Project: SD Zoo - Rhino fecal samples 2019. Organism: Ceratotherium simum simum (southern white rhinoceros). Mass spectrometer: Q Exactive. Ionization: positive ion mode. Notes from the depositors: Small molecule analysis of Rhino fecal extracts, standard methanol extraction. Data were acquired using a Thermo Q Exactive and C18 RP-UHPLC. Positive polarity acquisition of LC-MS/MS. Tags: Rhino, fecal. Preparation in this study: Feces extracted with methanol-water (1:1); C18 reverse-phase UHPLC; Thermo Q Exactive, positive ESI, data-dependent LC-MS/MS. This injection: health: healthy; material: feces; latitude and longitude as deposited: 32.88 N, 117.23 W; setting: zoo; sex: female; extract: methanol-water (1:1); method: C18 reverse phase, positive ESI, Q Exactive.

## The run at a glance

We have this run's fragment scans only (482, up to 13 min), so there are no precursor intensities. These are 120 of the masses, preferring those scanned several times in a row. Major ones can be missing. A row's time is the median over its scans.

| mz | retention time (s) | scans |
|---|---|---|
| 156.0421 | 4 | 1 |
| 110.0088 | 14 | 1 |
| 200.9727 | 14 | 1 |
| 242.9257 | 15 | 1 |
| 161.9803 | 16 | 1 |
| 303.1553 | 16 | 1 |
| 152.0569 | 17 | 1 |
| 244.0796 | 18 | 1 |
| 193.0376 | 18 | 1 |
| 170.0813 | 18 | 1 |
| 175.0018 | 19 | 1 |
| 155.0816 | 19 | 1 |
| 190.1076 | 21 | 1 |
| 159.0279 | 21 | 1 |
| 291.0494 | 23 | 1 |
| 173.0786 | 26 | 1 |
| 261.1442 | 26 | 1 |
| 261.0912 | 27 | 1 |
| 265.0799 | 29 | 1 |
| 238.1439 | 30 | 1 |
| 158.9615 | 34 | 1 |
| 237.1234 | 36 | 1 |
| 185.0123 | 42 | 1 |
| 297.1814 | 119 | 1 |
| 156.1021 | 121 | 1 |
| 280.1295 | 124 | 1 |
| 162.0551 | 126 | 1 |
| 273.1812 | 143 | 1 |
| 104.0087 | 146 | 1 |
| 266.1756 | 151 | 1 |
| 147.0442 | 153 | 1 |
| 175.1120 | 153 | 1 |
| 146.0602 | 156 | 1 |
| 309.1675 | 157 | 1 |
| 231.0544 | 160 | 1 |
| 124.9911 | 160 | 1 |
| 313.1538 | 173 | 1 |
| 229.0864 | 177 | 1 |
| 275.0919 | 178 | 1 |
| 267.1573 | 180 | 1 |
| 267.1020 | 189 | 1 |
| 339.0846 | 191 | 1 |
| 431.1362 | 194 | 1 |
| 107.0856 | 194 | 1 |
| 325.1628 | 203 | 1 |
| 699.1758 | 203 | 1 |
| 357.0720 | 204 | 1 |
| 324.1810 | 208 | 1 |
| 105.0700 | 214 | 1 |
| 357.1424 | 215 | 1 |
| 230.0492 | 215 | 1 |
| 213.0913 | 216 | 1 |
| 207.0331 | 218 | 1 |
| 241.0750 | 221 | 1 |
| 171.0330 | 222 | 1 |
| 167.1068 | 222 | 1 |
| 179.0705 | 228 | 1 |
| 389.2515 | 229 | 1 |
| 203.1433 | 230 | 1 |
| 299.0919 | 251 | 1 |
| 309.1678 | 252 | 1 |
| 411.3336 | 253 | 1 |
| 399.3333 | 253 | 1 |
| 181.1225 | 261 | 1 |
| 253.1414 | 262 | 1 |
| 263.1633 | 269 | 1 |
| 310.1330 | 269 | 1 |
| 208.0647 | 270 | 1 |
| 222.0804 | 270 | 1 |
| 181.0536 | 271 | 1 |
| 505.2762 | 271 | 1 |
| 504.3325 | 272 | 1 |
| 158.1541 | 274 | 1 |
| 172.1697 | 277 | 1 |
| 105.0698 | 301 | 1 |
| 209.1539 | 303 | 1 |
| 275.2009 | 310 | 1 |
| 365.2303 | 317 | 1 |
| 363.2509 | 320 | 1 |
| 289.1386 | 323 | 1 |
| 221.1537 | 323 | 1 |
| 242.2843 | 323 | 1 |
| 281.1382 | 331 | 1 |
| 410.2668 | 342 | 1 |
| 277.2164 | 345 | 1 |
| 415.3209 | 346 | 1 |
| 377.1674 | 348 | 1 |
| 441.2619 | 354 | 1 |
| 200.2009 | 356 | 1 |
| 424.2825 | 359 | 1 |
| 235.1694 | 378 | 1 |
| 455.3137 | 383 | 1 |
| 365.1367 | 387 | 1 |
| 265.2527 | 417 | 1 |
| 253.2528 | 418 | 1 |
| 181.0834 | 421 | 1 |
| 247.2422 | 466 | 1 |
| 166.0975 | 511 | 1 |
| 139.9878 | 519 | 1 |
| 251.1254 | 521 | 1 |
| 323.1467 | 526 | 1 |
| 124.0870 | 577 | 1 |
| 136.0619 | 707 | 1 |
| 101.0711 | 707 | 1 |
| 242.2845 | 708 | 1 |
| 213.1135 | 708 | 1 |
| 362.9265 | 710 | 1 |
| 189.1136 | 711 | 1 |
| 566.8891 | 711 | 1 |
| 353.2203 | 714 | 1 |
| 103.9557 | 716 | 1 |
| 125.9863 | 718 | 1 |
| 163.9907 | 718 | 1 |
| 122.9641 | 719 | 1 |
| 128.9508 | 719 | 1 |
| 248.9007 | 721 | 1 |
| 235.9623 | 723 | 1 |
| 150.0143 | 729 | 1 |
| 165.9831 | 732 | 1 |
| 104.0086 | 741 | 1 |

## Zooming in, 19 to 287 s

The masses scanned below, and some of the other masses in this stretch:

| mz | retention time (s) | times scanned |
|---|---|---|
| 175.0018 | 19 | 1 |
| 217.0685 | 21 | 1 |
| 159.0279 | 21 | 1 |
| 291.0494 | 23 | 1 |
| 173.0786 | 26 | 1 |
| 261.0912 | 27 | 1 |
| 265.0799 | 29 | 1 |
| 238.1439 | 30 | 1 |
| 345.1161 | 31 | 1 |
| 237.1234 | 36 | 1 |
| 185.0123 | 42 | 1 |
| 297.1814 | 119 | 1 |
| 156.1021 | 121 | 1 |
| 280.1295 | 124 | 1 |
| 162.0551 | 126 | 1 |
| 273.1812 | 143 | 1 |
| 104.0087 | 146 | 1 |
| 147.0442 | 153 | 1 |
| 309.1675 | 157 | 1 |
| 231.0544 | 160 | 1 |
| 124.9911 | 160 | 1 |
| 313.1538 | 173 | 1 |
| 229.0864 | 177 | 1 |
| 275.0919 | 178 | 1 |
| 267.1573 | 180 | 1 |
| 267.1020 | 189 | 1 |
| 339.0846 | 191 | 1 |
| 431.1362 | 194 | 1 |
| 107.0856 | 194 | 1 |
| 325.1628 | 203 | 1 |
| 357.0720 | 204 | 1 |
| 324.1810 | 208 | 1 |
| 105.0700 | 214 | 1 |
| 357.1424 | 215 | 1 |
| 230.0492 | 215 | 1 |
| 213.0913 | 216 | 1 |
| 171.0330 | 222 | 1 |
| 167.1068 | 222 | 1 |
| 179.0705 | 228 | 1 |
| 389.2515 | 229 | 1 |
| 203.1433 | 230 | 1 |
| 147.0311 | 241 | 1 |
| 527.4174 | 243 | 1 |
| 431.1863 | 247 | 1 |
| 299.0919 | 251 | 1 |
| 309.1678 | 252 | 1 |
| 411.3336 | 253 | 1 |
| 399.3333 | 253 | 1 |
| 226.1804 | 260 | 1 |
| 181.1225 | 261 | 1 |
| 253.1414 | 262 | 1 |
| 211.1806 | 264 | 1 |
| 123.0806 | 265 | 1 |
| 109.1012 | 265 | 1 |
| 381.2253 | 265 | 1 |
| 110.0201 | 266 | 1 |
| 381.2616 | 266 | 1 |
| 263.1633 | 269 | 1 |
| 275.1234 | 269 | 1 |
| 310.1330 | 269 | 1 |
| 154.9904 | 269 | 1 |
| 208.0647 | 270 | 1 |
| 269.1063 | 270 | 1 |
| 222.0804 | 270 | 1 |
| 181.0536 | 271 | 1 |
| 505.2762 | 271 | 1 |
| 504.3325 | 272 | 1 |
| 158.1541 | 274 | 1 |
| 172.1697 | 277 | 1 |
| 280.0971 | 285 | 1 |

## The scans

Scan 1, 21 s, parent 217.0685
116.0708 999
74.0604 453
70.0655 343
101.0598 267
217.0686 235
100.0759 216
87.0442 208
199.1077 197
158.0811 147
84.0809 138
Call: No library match. No formula scored well. Low-mass fragments fit 101.0598 C5H9O2+, 87.0442 C4H7O2+, 74.0604 C3H8NO+, 70.0655 C4H8N+.

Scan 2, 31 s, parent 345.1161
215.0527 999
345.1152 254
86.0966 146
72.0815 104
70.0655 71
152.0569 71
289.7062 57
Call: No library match. No formula scored well. Low-mass fragments fit 86.0966 C5H12N+, 70.0655 C4H8N+.

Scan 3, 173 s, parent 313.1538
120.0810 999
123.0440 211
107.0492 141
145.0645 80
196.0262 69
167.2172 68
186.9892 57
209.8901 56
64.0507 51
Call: [M+H]+ of C18H20N2O3; probably Phe-Phe, NC(Cc1ccccc1)C(=O)NC(Cc1ccccc1)C(=O)O or a near isomer. (p = 0.86). Likely class: Carboxylic acids and derivatives.
Peaks: 145.0645: C10H9O+ loss of C8H12N2O2; 123.0440: C7H7O2+ loss of C11H14N2O; 120.0810: C8H10N+ loss of C10H11NO3; 107.0492: C7H7O+

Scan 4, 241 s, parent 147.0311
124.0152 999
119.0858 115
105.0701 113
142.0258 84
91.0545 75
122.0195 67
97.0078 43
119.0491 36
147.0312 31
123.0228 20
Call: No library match. No formula scored well.

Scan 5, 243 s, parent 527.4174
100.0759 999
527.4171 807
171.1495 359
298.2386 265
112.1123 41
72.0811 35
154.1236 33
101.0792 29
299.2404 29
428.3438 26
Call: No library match. Ranked ion formulas (unconfirmed): C28H55N4O5+, score 0.83; C26H60N2O6P+, score 0.10. Top candidate: [M+H]+ of C28H54N4O5. Assuming C28H55N4O5+: fragment formulas: 298.2386 C17H32NO3+, 171.1495 C9H19N2O+, 112.1123 C7H14N+, 100.0759 C5H10NO+.

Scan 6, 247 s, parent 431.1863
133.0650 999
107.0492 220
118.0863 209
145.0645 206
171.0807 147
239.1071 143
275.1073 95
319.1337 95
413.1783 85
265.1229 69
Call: The ion is C27H27O5+. This scan alone may not settle the call. (p = 0.91).
Peaks: 319.1337: C21H19O3+ loss of C6H8O2; 275.1073: C19H15O2+ loss of C8H12O3; 265.1229: C18H17O2+ loss of C9H10O3; 239.1071: C16H15O2+ loss of C11H12O3; 171.0807: C12H11O+; 145.0645: C10H9O+; 133.0650: C9H9O+; 107.0492: C7H7O+

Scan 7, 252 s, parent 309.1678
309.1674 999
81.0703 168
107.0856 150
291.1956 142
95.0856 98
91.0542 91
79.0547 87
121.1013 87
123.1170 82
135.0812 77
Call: Tentative composition C15H26NaO5+. This scan alone may not settle the call. (p = 0.73).
Peaks: 309.1674: C15H26NaO5+ (precursor); 135.0812: C9H11O+; 123.1170: C9H15+ loss of C6H11NaO5; 121.1013: C9H13+ loss of C6H13NaO5; 107.0856: C8H11+; 95.0856: C7H11+; 91.0542: C7H7+; 81.0703: C6H9+; 79.0547: C6H7+

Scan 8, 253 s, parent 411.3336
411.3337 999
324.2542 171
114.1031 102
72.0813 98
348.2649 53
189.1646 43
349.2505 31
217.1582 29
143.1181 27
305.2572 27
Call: Ion C22H43N4O3+, likely [M+H]+ of C22H42N4O3; structure open. (p = 0.72).
Peaks: 411.3337: C22H43N4O3+ (precursor); 348.2649: C20H34N3O2+; 324.2542: C19H34NO3+ loss of C3H9N3; 217.1582: C15H21O+; 189.1646: C14H21+; 143.1181: C7H15N2O+; 114.1031: C5H12N3+; 72.0813: C4H10N+

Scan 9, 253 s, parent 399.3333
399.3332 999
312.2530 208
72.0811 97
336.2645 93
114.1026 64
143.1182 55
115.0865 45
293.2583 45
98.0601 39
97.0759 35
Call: Ion C21H43N4O3+, likely [M+H]+ of C21H42N4O3; structure open. (p = 0.87).
Peaks: 399.3332: C21H43N4O3+ (precursor); 336.2645: C19H34N3O2+; 312.2530: C18H34NO3+ loss of C3H9N3; 293.2583: C18H33N2O+ loss of C3H10N2O2; 143.1182: C7H15N2O+; 115.0865: C5H11N2O+; 114.1026: C5H12N3+; 98.0601: C5H8NO+; 97.0759: C5H9N2+; 72.0811: C4H10N+

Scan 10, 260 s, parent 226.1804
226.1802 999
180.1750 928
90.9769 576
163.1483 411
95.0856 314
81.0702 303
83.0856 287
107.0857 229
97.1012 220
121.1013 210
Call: Tentative composition C13H24NO2+. (p = 0.88).
Peaks: 226.1802: C13H24NO2+ (precursor); 180.1750: C12H22N+ loss of CH2O2; 163.1483: C12H19+ loss of CH5NO2; 121.1013: C9H13+ loss of C4H11NO2; 107.0857: C8H11+ loss of C5H13NO2; 97.1012: C7H13+ loss of C6H11NO2; 95.0856: C7H11+ loss of C6H13NO2; 83.0856: C6H11+ loss of C7H13NO2; 81.0702: C6H9+ loss of C7H15NO2

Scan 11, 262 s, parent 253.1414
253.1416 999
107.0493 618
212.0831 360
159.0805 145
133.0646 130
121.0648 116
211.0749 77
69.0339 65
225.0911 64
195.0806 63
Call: Tentative composition C12H22NaO4+. This scan alone may not settle the call. (p = 0.82).
Peaks: 253.1416: C12H22NaO4+ (precursor); 133.0646: C9H9O+; 121.0648: C8H9O+; 107.0493: C7H7O+; 69.0339: C4H5O+ loss of C8H17NaO3
Candidates for C12H22O4 [M+Na]+, with the chance of each: Diisopropyl adipate, CC(C)OC(=O)CCCCC(=O)OC(C)C: 0.20; other: 0.80

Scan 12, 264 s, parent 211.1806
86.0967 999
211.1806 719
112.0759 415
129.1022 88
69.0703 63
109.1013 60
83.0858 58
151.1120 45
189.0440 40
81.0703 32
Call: [M+H]+ of C12H22N2O, probably N-cyclohexylpiperidine-1-carboxamide, O=C(NC1CCCCC1)N1CCCCC1. (p = 0.71).
Peaks: 211.1806: C12H23N2O+ (precursor); 151.1120: C10H15O+ loss of C2H8N2; 129.1022: C6H13N2O+ from *NC(=O)N1CCCCC1; 112.0759: C6H10NO+ from *C(=O)N1CCCCC1; 109.1013: C8H13+ loss of C4H10N2O; 86.0967: C5H12N+ from *N1CCCCC1; 83.0858: C6H11+ from *C1CCCCC1; 69.0703: C5H9+ loss of C7H14N2O
Candidates for C12H22N2O [M+H]+, with the chance of each: N-cyclohexylpiperidine-1-carboxamide, O=C(NC1CCCCC1)N1CCCCC1: 0.71; other: 0.29

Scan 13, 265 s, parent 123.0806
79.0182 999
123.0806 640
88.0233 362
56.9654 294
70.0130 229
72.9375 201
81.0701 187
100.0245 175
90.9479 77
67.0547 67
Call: Ion C8H11O+, likely [M+H]+ of C8H10O; structure open.

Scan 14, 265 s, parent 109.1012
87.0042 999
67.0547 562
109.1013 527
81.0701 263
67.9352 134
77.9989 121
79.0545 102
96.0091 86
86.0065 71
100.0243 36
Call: The ion is C8H13+.

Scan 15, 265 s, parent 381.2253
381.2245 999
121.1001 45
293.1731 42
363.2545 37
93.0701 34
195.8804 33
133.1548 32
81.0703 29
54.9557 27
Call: Tentative composition C19H34NaO6+. This scan alone may not settle the call.

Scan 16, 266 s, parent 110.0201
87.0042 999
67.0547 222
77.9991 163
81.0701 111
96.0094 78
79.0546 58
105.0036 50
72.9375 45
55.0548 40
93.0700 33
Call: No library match. No formula scored well.

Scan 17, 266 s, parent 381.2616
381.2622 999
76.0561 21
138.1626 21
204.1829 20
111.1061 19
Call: Tentative composition C20H38NaO5+. This scan alone may not settle the call.

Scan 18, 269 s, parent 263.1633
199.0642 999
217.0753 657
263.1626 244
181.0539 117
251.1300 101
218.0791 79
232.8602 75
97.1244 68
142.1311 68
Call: Tentative composition C16H23O3+. This scan alone may not settle the call. Much of the strong signal is not assigned to this ion.

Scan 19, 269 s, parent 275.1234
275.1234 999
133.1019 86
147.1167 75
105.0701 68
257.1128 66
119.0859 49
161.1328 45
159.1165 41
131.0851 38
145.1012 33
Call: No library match. Ranked ion formulas (unconfirmed): C11H19N2O6+, score 0.75. Top candidate: [M+H]+ of C11H18N2O6. Assuming C11H19N2O6+: assigned product ions: 257.1128 C11H17N2O5+, 133.1019 C10H13+, 131.0851 C10H11+, 119.0859 C9H11+, 105.0701 C8H9+. Mass differences fit H2O to 257.1128.

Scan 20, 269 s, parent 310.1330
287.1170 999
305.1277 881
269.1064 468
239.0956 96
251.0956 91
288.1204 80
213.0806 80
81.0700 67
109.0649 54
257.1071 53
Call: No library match. No formula scored well. Low-mass fragments fit 109.0649 C7H9O+, 81.0700 C6H9+.

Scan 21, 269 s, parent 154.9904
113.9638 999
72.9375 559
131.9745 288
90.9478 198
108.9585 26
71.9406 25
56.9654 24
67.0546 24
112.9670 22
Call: Likely inorganic or metal-containing ion. (p = 0.80)

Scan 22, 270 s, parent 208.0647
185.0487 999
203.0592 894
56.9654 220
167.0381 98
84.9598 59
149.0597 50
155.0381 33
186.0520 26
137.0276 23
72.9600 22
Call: Reads as calcium adduct ion (CaC9H14NO2+). (p = 0.76)

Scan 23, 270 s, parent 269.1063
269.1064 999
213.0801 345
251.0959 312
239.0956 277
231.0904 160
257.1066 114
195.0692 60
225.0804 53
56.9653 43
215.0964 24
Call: Likely metal adduct ion. (p = 0.94)

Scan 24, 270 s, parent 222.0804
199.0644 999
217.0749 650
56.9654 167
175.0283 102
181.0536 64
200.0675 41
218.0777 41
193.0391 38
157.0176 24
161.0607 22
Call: Reads as calcium adduct ion (CaC10H16NO2+). (p = 0.53)

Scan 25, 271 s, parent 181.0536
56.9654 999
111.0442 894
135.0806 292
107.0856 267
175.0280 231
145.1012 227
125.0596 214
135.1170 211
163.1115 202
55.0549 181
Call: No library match. No formula scored well. Low-mass fragments fit 107.0856 C8H11+.

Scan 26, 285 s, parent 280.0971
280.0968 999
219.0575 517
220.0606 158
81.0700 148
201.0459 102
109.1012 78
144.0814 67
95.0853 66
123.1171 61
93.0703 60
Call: Tentative composition C18H16OP+. What was isolated is the M+1 isotope of that ion.

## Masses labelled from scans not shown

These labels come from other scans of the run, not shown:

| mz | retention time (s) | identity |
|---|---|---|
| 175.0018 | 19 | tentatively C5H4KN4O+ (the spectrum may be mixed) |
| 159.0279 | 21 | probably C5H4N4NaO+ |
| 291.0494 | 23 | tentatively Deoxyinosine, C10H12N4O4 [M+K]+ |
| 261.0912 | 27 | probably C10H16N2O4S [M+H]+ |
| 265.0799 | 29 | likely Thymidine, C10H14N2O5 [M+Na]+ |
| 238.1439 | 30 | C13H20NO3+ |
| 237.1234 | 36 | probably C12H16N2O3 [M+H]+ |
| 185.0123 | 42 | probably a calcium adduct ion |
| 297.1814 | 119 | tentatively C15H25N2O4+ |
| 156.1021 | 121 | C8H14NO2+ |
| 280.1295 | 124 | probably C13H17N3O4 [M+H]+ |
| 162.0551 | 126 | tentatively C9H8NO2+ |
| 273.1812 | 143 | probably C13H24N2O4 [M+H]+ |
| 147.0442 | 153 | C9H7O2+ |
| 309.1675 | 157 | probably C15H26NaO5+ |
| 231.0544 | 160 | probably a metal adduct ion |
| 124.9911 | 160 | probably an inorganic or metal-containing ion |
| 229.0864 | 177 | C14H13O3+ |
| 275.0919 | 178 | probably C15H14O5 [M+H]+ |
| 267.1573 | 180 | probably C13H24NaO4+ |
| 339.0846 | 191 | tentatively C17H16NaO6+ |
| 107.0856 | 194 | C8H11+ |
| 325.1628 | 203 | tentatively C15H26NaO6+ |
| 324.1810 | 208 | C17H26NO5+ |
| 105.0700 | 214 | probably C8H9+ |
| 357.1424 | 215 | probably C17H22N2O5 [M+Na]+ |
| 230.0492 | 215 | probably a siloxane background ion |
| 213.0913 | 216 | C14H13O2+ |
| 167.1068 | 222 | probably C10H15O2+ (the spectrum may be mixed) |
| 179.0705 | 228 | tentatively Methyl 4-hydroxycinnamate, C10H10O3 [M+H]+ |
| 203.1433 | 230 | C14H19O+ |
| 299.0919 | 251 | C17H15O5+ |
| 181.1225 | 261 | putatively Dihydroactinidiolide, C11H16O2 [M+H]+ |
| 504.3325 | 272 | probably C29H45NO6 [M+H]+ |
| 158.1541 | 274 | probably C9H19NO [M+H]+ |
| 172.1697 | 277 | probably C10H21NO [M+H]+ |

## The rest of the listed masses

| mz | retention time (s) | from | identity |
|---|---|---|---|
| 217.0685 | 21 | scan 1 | unlabelled |
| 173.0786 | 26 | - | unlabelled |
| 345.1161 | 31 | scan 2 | unlabelled |
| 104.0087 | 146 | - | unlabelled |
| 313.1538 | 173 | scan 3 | likely Phe-Phe or an isomer, C18H20N2O3 [M+H]+ |
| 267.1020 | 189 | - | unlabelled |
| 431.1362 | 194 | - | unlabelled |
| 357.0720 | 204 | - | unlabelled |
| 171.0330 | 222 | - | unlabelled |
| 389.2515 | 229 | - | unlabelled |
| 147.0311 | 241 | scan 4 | unlabelled |
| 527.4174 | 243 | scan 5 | unlabelled |
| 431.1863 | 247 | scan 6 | probably C27H27O5+ |
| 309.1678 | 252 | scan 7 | tentatively C15H26NaO5+ |
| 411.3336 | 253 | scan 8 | probably C22H42N4O3 [M+H]+ |
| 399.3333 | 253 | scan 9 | probably C21H42N4O3 [M+H]+ |
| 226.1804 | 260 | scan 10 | tentatively C13H24NO2+ |
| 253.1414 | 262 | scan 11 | tentatively C12H22NaO4+ |
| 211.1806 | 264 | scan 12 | likely N-cyclohexylpiperidine-1-carboxamide, C12H22N2O [M+H]+, usually a lab contaminant |
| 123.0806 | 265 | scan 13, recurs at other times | probably C8H10O [M+H]+ (perhaps background, or a peak's tail) |
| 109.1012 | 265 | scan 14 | probably C8H13+ |
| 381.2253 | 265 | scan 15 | tentatively C19H34NaO6+ |
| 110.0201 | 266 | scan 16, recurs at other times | unlabelled (perhaps background, or a peak's tail) |
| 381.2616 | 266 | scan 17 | tentatively C20H38NaO5+ |
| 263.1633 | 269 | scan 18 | tentatively C16H23O3+ (the spectrum may be mixed) |
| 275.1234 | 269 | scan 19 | unlabelled |
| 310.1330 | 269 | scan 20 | unlabelled |
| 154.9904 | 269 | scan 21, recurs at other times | probably an inorganic or metal-containing ion (perhaps background, or a peak's tail) |
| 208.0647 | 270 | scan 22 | probably a calcium adduct ion |
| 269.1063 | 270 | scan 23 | probably a metal adduct ion |
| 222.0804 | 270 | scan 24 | probably a calcium adduct ion |
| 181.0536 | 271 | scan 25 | unlabelled |
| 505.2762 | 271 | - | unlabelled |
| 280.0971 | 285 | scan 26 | perhaps an isotope peak of C18H16OP+ |